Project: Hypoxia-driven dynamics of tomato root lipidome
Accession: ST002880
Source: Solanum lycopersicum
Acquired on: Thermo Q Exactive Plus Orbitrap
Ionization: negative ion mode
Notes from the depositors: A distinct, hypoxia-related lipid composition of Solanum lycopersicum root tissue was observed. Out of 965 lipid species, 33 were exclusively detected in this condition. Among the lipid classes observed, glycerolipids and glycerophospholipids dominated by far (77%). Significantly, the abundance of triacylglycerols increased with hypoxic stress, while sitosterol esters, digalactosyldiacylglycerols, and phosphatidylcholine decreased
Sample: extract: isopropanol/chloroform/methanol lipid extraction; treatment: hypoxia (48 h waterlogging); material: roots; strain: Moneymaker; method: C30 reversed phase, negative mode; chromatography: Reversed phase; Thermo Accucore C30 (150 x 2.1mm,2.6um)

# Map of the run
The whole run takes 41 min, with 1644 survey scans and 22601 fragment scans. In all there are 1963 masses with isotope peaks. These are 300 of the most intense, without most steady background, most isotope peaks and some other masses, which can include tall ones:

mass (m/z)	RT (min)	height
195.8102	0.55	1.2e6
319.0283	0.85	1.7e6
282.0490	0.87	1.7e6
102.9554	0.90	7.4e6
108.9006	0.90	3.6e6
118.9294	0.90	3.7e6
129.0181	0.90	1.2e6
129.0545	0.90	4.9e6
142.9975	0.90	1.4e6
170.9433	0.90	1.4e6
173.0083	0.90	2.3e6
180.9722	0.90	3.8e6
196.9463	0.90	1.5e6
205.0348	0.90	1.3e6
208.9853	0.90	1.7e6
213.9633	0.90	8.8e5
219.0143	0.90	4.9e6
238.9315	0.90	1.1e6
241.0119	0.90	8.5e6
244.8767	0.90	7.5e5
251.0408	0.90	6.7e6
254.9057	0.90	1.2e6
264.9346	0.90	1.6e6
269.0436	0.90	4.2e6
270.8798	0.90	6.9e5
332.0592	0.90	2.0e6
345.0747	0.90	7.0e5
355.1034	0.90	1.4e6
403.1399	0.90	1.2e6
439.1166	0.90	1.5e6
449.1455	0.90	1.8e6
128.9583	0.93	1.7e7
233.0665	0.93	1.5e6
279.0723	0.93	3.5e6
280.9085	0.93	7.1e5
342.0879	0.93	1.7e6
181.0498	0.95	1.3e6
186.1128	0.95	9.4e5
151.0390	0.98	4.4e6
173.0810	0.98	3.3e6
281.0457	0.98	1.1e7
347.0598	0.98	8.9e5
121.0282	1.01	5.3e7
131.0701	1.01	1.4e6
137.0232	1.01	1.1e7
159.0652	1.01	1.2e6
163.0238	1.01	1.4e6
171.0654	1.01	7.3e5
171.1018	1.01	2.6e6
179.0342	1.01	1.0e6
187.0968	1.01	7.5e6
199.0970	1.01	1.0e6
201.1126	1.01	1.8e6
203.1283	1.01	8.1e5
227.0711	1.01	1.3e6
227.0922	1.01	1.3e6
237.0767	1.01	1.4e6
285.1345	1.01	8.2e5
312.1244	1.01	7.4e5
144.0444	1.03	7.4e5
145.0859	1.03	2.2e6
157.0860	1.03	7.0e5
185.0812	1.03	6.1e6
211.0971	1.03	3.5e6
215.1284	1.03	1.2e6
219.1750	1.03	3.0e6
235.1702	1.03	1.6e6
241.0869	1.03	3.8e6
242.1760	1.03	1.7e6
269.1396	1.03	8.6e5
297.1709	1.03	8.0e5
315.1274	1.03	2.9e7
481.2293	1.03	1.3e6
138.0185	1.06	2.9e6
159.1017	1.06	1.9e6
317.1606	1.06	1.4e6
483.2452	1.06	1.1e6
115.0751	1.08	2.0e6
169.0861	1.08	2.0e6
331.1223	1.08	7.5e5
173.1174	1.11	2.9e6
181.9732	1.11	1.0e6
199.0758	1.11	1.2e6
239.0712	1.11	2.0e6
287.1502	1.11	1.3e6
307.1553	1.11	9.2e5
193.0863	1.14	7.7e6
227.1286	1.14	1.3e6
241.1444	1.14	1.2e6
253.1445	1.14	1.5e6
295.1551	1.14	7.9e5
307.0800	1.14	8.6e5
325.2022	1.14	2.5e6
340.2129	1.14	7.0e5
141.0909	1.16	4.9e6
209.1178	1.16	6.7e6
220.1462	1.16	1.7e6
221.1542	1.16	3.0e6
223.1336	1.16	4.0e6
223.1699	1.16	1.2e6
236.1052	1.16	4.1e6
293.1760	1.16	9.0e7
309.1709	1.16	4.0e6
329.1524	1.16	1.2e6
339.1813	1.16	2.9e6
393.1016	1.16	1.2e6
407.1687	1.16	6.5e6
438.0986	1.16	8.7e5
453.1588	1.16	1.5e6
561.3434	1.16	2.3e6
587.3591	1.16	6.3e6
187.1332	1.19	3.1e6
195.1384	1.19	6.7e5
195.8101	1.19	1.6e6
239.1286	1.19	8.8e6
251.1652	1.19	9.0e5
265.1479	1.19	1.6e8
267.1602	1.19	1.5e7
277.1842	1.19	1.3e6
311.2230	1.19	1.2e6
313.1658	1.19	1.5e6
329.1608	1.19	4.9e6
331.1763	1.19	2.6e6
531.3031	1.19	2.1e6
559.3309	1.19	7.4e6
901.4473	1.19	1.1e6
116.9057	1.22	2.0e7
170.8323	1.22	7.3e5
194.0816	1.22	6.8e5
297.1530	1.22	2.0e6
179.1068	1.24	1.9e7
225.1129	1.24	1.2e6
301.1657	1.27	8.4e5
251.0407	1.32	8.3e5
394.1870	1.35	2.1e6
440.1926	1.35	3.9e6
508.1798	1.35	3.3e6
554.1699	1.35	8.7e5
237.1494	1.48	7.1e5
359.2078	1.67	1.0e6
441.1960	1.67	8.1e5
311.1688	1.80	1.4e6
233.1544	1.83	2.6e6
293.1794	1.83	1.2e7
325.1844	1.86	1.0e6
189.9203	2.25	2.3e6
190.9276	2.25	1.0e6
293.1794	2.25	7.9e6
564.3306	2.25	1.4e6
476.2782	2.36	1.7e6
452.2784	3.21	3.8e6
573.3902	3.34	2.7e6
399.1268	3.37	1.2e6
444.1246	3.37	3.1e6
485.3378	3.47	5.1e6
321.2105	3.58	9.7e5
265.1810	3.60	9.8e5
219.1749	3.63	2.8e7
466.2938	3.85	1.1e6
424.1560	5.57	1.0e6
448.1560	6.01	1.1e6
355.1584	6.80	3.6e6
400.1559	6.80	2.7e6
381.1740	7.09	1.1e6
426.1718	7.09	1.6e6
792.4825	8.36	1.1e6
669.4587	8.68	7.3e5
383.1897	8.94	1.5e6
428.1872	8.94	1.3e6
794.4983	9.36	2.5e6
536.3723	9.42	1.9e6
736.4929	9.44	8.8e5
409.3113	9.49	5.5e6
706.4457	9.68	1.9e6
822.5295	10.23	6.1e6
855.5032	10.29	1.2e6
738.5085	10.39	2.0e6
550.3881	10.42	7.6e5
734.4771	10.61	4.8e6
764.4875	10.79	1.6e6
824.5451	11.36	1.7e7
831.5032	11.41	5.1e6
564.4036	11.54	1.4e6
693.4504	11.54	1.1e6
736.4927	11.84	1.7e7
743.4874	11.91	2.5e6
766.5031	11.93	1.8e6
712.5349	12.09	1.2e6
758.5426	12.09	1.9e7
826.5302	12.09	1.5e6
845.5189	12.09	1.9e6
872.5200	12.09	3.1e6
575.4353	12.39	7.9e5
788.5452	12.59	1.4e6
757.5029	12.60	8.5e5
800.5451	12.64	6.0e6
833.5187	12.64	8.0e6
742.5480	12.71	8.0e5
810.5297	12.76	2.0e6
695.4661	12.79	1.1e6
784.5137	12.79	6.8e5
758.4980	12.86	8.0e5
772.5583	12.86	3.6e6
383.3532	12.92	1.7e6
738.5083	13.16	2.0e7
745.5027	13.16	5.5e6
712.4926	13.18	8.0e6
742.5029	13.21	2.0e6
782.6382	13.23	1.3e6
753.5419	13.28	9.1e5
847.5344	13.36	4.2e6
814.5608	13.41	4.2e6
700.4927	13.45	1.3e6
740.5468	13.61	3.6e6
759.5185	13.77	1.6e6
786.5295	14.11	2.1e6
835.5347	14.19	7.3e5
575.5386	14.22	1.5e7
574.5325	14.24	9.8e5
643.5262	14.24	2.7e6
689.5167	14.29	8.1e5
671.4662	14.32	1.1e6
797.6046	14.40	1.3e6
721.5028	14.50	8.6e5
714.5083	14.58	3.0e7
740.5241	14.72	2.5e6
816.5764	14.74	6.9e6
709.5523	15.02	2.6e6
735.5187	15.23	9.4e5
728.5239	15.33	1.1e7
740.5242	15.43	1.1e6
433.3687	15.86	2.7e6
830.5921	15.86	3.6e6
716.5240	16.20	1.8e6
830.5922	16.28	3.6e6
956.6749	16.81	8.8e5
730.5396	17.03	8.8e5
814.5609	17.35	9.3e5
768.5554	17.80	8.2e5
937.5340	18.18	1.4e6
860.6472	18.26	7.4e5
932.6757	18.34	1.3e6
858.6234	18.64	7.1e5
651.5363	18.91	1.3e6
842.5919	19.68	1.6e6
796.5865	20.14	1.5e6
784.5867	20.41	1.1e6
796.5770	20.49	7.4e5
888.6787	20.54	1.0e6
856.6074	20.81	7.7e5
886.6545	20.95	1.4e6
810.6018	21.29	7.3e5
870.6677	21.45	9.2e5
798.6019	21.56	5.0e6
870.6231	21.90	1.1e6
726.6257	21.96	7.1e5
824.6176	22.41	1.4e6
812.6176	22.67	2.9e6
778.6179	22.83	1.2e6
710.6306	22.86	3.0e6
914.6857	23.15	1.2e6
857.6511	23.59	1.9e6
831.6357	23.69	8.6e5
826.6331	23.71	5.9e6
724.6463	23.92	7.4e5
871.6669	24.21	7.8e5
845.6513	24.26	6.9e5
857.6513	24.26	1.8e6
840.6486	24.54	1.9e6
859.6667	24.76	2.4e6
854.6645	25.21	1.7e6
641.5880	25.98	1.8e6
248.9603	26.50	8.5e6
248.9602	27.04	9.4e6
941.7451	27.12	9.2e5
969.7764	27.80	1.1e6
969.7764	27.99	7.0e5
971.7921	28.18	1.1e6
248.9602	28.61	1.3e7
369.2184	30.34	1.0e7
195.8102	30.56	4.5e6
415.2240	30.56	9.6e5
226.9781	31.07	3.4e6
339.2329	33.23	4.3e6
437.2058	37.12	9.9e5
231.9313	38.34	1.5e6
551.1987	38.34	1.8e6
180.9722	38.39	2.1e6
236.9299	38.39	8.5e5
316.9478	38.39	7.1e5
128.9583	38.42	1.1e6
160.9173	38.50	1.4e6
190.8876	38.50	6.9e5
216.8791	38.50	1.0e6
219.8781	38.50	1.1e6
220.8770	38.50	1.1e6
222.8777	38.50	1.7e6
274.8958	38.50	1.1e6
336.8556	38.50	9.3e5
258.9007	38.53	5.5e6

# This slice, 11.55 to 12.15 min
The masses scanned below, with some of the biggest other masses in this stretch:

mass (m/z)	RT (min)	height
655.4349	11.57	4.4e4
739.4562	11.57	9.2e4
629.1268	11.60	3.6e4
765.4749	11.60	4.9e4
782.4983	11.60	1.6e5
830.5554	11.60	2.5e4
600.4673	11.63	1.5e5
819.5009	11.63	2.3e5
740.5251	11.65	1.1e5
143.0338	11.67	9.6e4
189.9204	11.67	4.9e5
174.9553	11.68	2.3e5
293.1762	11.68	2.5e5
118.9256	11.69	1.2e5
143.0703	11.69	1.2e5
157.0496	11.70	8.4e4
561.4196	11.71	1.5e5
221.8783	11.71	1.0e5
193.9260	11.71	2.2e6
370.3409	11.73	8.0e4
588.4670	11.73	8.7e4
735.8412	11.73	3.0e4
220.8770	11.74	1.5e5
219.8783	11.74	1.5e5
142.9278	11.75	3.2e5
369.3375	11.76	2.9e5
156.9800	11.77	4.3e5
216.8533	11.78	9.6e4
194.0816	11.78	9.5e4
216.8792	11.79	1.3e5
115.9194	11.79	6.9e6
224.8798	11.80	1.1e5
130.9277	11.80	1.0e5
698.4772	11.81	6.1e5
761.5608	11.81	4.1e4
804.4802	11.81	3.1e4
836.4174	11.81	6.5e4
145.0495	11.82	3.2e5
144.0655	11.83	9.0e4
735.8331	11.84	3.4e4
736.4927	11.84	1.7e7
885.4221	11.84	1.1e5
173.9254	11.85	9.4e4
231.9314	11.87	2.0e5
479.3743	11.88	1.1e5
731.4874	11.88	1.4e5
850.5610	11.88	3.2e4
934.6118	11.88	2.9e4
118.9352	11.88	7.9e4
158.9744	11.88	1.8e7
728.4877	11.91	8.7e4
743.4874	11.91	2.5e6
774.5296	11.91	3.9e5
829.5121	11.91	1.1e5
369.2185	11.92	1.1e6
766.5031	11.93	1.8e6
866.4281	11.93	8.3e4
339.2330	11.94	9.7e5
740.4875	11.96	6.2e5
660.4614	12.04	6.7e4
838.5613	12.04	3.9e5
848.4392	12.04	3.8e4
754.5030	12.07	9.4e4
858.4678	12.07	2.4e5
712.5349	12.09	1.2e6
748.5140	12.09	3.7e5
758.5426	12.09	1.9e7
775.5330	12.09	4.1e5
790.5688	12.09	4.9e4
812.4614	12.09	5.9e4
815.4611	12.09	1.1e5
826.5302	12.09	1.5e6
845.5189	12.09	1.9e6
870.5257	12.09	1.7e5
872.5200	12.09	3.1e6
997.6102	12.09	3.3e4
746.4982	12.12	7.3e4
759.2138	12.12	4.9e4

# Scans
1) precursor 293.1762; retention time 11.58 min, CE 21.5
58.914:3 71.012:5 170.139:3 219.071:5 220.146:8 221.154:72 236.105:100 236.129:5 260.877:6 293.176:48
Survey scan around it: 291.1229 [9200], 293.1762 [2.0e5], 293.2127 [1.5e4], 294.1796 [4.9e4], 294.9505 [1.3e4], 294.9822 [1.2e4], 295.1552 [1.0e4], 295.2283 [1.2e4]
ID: Ion C17H25O4-, likely [M-H]- of C17H26O4; structure open.
Possible structures for C17H26O4 [M-H]- (probability): 37% CC(C)(C)C1=CC(O)(CCC(=O)O)C=C(C(C)(C)C)C1=O; 4% CCOC(=O)C1=CC(O)(C(C)(C)C)C(=O)C(C(C)(C)C)=C1; 4% (3,5-ditert-butyl-4-hydroxyphenyl) 3-hydroxypropanoate, CC(C)(C)c1cc(OC(=O)CCO)cc(C(C)(C)C)c1O; 55% none of these
Annotated peaks: 221.154 C14H21O2- (loss of C3H4O2); 236.105 C13H16O4-•; 293.176 C17H25O4- (precursor)

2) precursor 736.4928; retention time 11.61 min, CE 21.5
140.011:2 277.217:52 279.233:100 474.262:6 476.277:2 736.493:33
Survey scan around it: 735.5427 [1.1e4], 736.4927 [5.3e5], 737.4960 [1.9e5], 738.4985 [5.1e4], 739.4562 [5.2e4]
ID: PE 18:2_18:3, C41H72NO8P, [M-H]-; phosphatidylethanolamine by its class-specific fragments.
Annotated peaks: 277.217 C18H29O2-; 279.233 C18H31O2-; 474.262 C23H41NO7P-; 736.493 C41H71NO8P- (precursor)

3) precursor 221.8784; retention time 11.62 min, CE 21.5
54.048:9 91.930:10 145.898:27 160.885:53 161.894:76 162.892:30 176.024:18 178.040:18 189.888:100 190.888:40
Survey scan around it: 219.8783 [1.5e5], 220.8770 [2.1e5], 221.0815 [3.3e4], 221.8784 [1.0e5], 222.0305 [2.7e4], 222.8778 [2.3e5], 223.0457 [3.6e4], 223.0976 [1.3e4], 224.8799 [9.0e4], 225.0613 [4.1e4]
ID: Likely inorganic or metal-containing ion.

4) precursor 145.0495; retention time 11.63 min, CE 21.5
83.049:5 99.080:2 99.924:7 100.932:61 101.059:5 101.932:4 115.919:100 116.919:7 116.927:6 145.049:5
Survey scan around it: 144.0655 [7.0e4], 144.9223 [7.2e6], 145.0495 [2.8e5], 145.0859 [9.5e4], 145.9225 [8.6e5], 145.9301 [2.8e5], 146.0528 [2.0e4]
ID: Likely inorganic or metal-containing ion. The spectrum may be mixed.

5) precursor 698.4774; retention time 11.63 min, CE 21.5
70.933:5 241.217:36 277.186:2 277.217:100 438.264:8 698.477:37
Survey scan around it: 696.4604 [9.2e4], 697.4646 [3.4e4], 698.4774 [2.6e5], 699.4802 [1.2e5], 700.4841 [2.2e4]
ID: Tentative composition C38H69NO8P-.
Annotated peaks: 241.217 C15H29O2-; 277.217 C18H29O2-; 438.264 C20H41NO7P-; 698.477 C38H69NO8P- (precursor)

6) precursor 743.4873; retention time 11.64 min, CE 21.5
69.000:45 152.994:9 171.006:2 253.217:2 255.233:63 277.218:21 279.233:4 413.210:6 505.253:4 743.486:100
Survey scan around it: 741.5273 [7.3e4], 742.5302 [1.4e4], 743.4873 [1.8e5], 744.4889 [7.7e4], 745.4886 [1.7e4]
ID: Tentative composition C40H72O10P-.
Annotated peaks: 255.233 C16H31O2-; 277.218 C18H29O2-; 279.233 C18H31O2-; 413.210 C21H34O6P-; 743.486 C40H72O10P- (precursor)

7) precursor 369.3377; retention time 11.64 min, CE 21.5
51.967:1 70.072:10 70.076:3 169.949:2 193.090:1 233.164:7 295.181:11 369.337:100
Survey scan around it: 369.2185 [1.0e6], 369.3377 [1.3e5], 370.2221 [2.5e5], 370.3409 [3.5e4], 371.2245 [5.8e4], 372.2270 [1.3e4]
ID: Ion formula C23H45O3-; adduct and structure open. This scan alone may not settle the call. The spectrum may be mixed.

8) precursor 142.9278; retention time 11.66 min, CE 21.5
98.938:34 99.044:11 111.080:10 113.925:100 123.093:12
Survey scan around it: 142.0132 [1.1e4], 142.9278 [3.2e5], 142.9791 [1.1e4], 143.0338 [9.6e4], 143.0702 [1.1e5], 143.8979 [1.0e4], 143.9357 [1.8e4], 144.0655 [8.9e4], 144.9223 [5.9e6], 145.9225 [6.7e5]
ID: Likely inorganic or metal-containing ion.

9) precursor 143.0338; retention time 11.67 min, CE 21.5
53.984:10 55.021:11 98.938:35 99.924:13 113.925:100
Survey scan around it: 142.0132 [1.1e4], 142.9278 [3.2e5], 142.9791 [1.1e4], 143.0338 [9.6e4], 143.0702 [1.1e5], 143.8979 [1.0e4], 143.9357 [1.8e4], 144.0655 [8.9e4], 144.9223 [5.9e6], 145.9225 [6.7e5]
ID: Likely inorganic or metal-containing ion. The spectrum may be mixed.

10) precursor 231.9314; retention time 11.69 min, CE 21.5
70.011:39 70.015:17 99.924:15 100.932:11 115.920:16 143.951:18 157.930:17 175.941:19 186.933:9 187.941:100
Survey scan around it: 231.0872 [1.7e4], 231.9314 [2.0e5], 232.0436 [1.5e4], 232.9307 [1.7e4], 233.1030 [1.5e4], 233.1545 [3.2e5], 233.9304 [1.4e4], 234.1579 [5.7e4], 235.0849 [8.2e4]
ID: Likely inorganic or metal-containing ion.

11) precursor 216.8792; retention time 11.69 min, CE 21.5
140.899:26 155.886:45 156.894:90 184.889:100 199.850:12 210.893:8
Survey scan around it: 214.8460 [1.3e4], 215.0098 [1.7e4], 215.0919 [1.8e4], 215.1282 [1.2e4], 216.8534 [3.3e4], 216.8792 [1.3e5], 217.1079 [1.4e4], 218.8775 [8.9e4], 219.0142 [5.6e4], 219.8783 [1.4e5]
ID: Likely inorganic or metal-containing ion.

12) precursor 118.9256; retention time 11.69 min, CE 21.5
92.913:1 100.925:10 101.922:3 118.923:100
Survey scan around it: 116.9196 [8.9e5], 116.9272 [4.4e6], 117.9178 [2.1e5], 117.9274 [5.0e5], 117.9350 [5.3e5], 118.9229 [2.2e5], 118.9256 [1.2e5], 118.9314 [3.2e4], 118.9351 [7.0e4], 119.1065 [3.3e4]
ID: Likely inorganic or metal-containing ion. The spectrum may be mixed.

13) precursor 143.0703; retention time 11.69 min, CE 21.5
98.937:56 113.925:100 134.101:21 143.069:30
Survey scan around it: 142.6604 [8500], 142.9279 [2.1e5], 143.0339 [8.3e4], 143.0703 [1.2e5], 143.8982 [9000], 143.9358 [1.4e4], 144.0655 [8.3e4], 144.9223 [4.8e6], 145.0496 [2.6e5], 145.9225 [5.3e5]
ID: Likely inorganic or metal-containing ion. This scan alone may not settle the call. The spectrum may be mixed.

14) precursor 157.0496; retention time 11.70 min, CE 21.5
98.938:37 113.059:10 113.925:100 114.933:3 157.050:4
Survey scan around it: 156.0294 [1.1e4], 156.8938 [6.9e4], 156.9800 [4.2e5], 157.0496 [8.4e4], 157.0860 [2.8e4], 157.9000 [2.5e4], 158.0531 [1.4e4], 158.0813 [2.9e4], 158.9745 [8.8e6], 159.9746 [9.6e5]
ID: Likely inorganic or metal-containing ion. The spectrum may be mixed.

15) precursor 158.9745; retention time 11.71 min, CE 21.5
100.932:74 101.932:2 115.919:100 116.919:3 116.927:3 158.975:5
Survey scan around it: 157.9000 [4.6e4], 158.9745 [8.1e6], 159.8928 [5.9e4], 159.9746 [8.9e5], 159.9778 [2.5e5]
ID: Likely inorganic or metal-containing ion.

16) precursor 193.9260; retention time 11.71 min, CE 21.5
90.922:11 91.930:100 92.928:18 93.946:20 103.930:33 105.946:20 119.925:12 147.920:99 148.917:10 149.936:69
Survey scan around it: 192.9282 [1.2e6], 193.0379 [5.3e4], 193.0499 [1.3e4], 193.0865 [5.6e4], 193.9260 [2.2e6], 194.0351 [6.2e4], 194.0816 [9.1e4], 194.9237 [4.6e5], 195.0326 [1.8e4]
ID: Likely inorganic or metal-containing ion.

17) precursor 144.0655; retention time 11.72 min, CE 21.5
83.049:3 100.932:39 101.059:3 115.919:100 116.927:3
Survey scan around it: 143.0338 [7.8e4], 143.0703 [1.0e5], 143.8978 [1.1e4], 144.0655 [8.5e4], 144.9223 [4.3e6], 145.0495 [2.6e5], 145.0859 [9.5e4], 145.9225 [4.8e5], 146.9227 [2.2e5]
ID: Likely inorganic or metal-containing ion.

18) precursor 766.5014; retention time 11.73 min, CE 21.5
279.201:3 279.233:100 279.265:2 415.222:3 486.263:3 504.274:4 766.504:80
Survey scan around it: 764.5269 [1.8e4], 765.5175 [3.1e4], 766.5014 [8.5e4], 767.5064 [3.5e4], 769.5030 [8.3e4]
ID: Ion C42H73NO9P-, likely [M-H]- of C42H74NO9P; structure open.
Possible structures for C42H74NO9P [M-H]- (probability): 15% CCCCCC=CCC=CCCCCCCCC(=O)OCC(COP(=O)(O)OCCNC=O)OC(=O)CCCCCCCC=CCC=CCCCCC (in silico); 85% none of these
Annotated peaks: 279.233 C18H31O2-; 766.504 C42H73NO9P- (precursor)

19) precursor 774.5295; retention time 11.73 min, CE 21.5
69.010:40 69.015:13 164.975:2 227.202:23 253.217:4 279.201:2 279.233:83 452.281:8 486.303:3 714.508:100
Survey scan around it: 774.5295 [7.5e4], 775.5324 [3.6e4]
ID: phosphatidylcholine; PC 14:0_18:2; C40H76NO8P; [M+HCOO]-.
Annotated peaks: 227.202 C14H27O2-; 279.233 C18H31O2-; 714.508 C39H73NO8P- (loss of C2H4O2)

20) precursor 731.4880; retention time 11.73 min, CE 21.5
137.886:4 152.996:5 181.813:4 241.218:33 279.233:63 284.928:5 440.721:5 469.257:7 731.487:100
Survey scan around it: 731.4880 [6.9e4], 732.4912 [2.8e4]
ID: phosphatidylglycerol (or its isomer BMP); PG 15:0_18:2; C39H73O10P; [M-H]-.
Annotated peaks: 152.996 C3H6O5P-; 241.218 C15H29O2-; 279.233 C18H31O2-; 469.257 C21H42O9P-; 731.487 C39H72O10P- (precursor)

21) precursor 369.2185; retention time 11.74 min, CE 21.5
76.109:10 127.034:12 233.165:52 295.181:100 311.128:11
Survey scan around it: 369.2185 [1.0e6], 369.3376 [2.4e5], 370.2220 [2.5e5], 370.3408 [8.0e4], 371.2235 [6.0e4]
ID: Tentative composition C22H29N2O3-.
Annotated peaks: 233.165 C14H21N2O- (loss of C8H8O2); 295.181 C19H23N2O- (loss of C3H6O2)

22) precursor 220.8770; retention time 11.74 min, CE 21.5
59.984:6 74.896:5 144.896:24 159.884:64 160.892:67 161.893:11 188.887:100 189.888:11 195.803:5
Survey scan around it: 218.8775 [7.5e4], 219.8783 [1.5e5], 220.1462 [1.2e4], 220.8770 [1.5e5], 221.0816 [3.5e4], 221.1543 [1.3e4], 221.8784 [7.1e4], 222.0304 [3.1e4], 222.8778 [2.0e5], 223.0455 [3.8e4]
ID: Likely inorganic or metal-containing ion.

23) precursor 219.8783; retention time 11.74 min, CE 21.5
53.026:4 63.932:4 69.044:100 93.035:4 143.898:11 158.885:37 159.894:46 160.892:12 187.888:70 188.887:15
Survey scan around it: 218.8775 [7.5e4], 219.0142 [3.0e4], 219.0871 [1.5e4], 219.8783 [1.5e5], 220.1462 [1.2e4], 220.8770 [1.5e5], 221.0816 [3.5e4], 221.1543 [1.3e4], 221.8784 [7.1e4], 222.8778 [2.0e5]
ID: Likely inorganic or metal-containing ion.

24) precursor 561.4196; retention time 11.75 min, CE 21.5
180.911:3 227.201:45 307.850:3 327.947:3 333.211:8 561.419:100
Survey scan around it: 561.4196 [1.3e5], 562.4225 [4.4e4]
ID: Tentative composition C31H61O6S-. This scan alone may not settle the call.
Annotated peaks: 227.201 C14H27O2-; 333.211 C17H33O4S-; 561.419 C31H61O6S- (precursor)

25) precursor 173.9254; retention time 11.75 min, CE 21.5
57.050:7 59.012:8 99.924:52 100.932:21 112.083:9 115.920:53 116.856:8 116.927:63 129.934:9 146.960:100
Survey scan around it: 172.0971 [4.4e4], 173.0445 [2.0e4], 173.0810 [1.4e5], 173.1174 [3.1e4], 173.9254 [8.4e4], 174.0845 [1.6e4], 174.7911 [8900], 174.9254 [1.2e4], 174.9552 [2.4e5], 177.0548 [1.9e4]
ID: Likely inorganic or metal-containing ion.

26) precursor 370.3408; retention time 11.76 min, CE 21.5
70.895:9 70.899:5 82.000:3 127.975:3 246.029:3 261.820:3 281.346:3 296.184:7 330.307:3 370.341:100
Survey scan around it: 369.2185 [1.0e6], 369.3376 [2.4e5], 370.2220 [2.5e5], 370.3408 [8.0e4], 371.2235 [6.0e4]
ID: Tentative composition C23H45O3-. What was isolated is the M+1 isotope of that ion. The spectrum may be mixed.

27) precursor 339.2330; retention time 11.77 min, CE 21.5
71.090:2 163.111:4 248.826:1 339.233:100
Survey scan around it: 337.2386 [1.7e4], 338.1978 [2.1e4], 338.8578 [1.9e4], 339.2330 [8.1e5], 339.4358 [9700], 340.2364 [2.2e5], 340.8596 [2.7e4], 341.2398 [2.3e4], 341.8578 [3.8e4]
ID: Ion formula C23H31O2-; adduct and structure open.

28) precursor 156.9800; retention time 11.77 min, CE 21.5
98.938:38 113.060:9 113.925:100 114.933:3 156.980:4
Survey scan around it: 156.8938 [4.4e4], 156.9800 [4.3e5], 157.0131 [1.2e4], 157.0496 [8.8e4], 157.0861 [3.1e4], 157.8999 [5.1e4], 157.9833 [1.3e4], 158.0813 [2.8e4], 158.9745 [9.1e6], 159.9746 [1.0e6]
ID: Likely inorganic or metal-containing ion.

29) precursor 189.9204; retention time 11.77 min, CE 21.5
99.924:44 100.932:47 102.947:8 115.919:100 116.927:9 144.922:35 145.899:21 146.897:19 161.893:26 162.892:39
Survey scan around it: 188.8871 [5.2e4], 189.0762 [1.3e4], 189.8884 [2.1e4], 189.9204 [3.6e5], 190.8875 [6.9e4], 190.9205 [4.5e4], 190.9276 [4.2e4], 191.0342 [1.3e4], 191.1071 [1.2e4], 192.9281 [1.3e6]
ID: Likely inorganic or metal-containing ion.

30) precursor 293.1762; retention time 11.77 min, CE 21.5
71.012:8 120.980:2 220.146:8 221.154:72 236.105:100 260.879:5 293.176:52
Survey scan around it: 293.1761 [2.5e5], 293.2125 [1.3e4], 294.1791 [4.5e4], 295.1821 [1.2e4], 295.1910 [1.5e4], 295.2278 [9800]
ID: Ion C17H25O4-, likely [M-H]- of C17H26O4; structure open.
Possible structures for C17H26O4 [M-H]- (probability): 37% CC(C)(C)C1=CC(O)(CCC(=O)O)C=C(C(C)(C)C)C1=O; 4% CCOC(=O)C1=CC(O)(C(C)(C)C)C(=O)C(C(C)(C)C)=C1; 4% (3,5-ditert-butyl-4-hydroxyphenyl) 3-hydroxypropanoate, CC(C)(C)c1cc(OC(=O)CCO)cc(C(C)(C)C)c1O; 55% none of these
Annotated peaks: 221.154 C14H21O2- (loss of C3H4O2); 236.105 C13H16O4-•; 293.176 C17H25O4- (precursor)

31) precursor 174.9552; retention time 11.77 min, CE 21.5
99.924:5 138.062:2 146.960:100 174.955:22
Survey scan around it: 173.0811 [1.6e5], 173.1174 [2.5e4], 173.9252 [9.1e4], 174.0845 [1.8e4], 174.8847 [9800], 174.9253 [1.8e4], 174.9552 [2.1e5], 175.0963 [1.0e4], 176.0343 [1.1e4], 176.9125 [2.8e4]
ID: Likely inorganic or metal-containing ion. This scan alone may not settle the call.

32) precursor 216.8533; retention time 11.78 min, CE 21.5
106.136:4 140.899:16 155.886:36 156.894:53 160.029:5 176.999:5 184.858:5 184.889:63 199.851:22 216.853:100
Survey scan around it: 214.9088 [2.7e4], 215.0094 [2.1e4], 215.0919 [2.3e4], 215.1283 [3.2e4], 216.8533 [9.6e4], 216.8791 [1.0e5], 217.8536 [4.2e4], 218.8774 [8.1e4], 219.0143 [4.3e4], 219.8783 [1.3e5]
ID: Likely inorganic or metal-containing ion. The spectrum may be mixed.

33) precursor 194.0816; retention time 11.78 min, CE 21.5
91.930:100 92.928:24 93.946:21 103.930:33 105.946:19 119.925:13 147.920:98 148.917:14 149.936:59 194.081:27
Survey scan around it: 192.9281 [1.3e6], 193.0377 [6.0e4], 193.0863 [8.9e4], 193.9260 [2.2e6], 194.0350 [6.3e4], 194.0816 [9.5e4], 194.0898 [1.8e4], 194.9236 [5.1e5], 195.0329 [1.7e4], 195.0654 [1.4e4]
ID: Likely inorganic or metal-containing ion. The spectrum may be mixed.

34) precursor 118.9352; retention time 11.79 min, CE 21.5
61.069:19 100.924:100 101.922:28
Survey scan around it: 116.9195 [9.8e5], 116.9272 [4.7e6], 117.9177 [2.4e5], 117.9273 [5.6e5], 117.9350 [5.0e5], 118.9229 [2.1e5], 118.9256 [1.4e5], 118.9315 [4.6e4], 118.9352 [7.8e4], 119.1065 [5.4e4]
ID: Likely inorganic or metal-containing ion. The spectrum may be mixed.

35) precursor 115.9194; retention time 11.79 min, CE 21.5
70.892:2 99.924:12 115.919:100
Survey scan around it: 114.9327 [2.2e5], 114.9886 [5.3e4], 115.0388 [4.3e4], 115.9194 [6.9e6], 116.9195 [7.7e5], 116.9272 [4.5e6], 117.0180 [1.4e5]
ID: Likely inorganic or metal-containing ion. This scan alone may not settle the call.

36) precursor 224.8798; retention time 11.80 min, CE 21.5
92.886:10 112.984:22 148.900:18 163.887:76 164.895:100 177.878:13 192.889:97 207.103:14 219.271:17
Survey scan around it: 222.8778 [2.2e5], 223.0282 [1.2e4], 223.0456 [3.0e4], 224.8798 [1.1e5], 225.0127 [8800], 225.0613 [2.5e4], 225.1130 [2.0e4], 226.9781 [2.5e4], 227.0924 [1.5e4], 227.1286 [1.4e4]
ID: Likely inorganic or metal-containing ion.

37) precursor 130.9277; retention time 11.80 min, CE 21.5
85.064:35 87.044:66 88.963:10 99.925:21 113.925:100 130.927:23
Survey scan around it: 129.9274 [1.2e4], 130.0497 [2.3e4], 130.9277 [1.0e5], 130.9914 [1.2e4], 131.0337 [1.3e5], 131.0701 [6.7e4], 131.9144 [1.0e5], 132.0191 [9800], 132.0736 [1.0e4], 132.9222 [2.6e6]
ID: Likely inorganic or metal-containing ion. The spectrum may be mixed.

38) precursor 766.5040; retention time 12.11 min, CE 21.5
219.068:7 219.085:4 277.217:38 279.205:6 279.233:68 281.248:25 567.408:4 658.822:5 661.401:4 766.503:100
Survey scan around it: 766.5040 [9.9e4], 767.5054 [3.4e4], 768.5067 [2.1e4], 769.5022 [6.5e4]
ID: A weak lead: PS O-36:5, C42H74NO9P, [M-H]-.
Annotated peaks: 277.217 C18H29O2-; 279.233 C18H31O2-; 281.248 C18H33O2-; 766.503 C42H73NO9P- (precursor)

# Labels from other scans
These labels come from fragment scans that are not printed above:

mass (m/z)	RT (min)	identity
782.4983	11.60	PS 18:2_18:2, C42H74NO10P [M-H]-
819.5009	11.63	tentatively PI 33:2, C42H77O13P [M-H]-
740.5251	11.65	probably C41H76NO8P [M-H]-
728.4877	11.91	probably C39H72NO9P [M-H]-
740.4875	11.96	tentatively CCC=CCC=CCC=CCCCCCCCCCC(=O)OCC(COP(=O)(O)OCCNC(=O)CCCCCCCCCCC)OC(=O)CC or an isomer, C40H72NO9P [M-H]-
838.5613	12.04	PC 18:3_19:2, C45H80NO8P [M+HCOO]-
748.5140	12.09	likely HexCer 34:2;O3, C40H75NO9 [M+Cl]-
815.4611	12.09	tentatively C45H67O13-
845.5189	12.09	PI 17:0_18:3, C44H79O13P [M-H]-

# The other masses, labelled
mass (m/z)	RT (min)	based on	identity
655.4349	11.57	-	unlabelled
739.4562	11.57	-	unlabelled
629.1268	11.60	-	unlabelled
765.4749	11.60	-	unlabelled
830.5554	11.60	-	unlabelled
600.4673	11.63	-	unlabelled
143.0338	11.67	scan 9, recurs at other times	probably an inorganic or metal-containing ion (perhaps background, or a peak's tail)
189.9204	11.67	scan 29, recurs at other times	probably an inorganic or metal-containing ion (perhaps background, or a peak's tail)
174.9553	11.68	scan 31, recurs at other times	probably an inorganic or metal-containing ion (perhaps background, or a peak's tail)
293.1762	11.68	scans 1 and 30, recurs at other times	probably C17H26O4 [M-H]- (perhaps background, or a peak's tail)
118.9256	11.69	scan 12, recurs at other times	probably an inorganic or metal-containing ion (perhaps background, or a peak's tail)
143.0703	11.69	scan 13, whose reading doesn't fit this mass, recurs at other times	unlabelled (perhaps background, or a peak's tail)
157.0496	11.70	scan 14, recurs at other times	probably an inorganic or metal-containing ion (perhaps background, or a peak's tail)
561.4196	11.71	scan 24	tentatively C31H61O6S-
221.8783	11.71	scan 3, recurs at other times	probably an inorganic or metal-containing ion (perhaps background, or a peak's tail)
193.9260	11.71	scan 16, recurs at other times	probably an inorganic or metal-containing ion (perhaps background, or a peak's tail)
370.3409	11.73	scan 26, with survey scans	probably an isotope peak of 369.3375
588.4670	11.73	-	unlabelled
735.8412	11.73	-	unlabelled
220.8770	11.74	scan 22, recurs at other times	probably an inorganic or metal-containing ion (perhaps background, or a peak's tail)
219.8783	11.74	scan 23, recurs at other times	probably an inorganic or metal-containing ion (perhaps background, or a peak's tail)
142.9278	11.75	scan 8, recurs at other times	probably an inorganic or metal-containing ion (perhaps background, or a peak's tail)
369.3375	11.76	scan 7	probably C23H45O3- (the spectrum may be mixed)
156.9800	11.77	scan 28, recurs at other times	probably an inorganic or metal-containing ion (perhaps background, or a peak's tail)
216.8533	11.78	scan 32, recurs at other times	probably an inorganic or metal-containing ion (perhaps background, or a peak's tail)
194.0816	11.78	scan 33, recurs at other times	probably an inorganic or metal-containing ion (perhaps background, or a peak's tail)
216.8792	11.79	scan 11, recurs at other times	probably an inorganic or metal-containing ion (perhaps background, or a peak's tail)
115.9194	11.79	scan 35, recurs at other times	probably an inorganic or metal-containing ion (perhaps background, or a peak's tail)
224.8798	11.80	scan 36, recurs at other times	probably an inorganic or metal-containing ion (perhaps background, or a peak's tail)
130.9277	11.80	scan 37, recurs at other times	probably an inorganic or metal-containing ion (perhaps background, or a peak's tail)
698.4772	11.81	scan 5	tentatively C38H69NO8P-
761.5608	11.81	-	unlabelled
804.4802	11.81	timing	probably [M-H+HCOONa]- of the molecule that gives 736.4927 (PE 18:2_18:3)
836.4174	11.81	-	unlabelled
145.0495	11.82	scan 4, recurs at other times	probably an inorganic or metal-containing ion (perhaps background, or a peak's tail)
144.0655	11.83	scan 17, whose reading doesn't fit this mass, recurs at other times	unlabelled (perhaps background, or a peak's tail)
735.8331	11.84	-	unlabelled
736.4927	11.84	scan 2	PE 18:2_18:3, C41H72NO8P [M-H]-
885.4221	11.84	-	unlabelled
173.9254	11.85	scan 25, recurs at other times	probably an inorganic or metal-containing ion (perhaps background, or a peak's tail)
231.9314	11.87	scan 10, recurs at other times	probably an inorganic or metal-containing ion (perhaps background, or a peak's tail)
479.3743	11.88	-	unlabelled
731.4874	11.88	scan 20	PG 15:0_18:2 or its isomer BMP, C39H73O10P [M-H]-
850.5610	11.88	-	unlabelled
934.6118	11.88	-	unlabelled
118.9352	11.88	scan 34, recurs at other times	probably an inorganic or metal-containing ion (perhaps background, or a peak's tail)
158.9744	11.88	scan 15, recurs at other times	probably an inorganic or metal-containing ion (perhaps background, or a peak's tail)
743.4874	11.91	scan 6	tentatively C40H72O10P-
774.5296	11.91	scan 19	PC 14:0_18:2, C40H76NO8P [M+HCOO]-
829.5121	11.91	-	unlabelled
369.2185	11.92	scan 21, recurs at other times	tentatively C22H29N2O3- (perhaps background, or a peak's tail)
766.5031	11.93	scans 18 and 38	tentatively PS O-36:5, C42H74NO9P [M-H]-
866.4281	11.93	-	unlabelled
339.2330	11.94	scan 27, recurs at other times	probably C23H31O2- (perhaps background, or a peak's tail)
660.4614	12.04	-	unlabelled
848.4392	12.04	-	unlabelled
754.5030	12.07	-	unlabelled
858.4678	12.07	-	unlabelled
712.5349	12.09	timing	probably [M-H]- of the molecule that gives 748.5140 (likely HexCer 34:2;O3)
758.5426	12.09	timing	probably [M+HCOO]- of the molecule that gives 748.5140 (likely HexCer 34:2;O3)
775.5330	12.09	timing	probably [M+NO3]- of the molecule that gives 748.5140 (likely HexCer 34:2;O3)
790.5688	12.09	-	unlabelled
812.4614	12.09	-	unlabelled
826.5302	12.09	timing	probably [M+CF3COO]- of the molecule that gives 748.5140 (likely HexCer 34:2;O3)
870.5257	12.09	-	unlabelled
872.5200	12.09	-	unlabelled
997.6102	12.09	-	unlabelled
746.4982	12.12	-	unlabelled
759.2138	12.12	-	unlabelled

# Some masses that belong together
- At 11.84 min, 2 masses probably come from one molecule, PE 18:2_18:3 (C41H72NO8P): 736.4927 [M-H]- and 804.4802 [M-H+HCOONa]-.
- At 12.09 min, 5 masses probably come from one molecule, likely HexCer 34:2;O3 (C40H75NO9): 748.5140 [M+Cl]-, 712.5349 [M-H]-, 758.5426 [M+HCOO]-, 775.5330 [M+NO3]- and 826.5302 [M+CF3COO]-.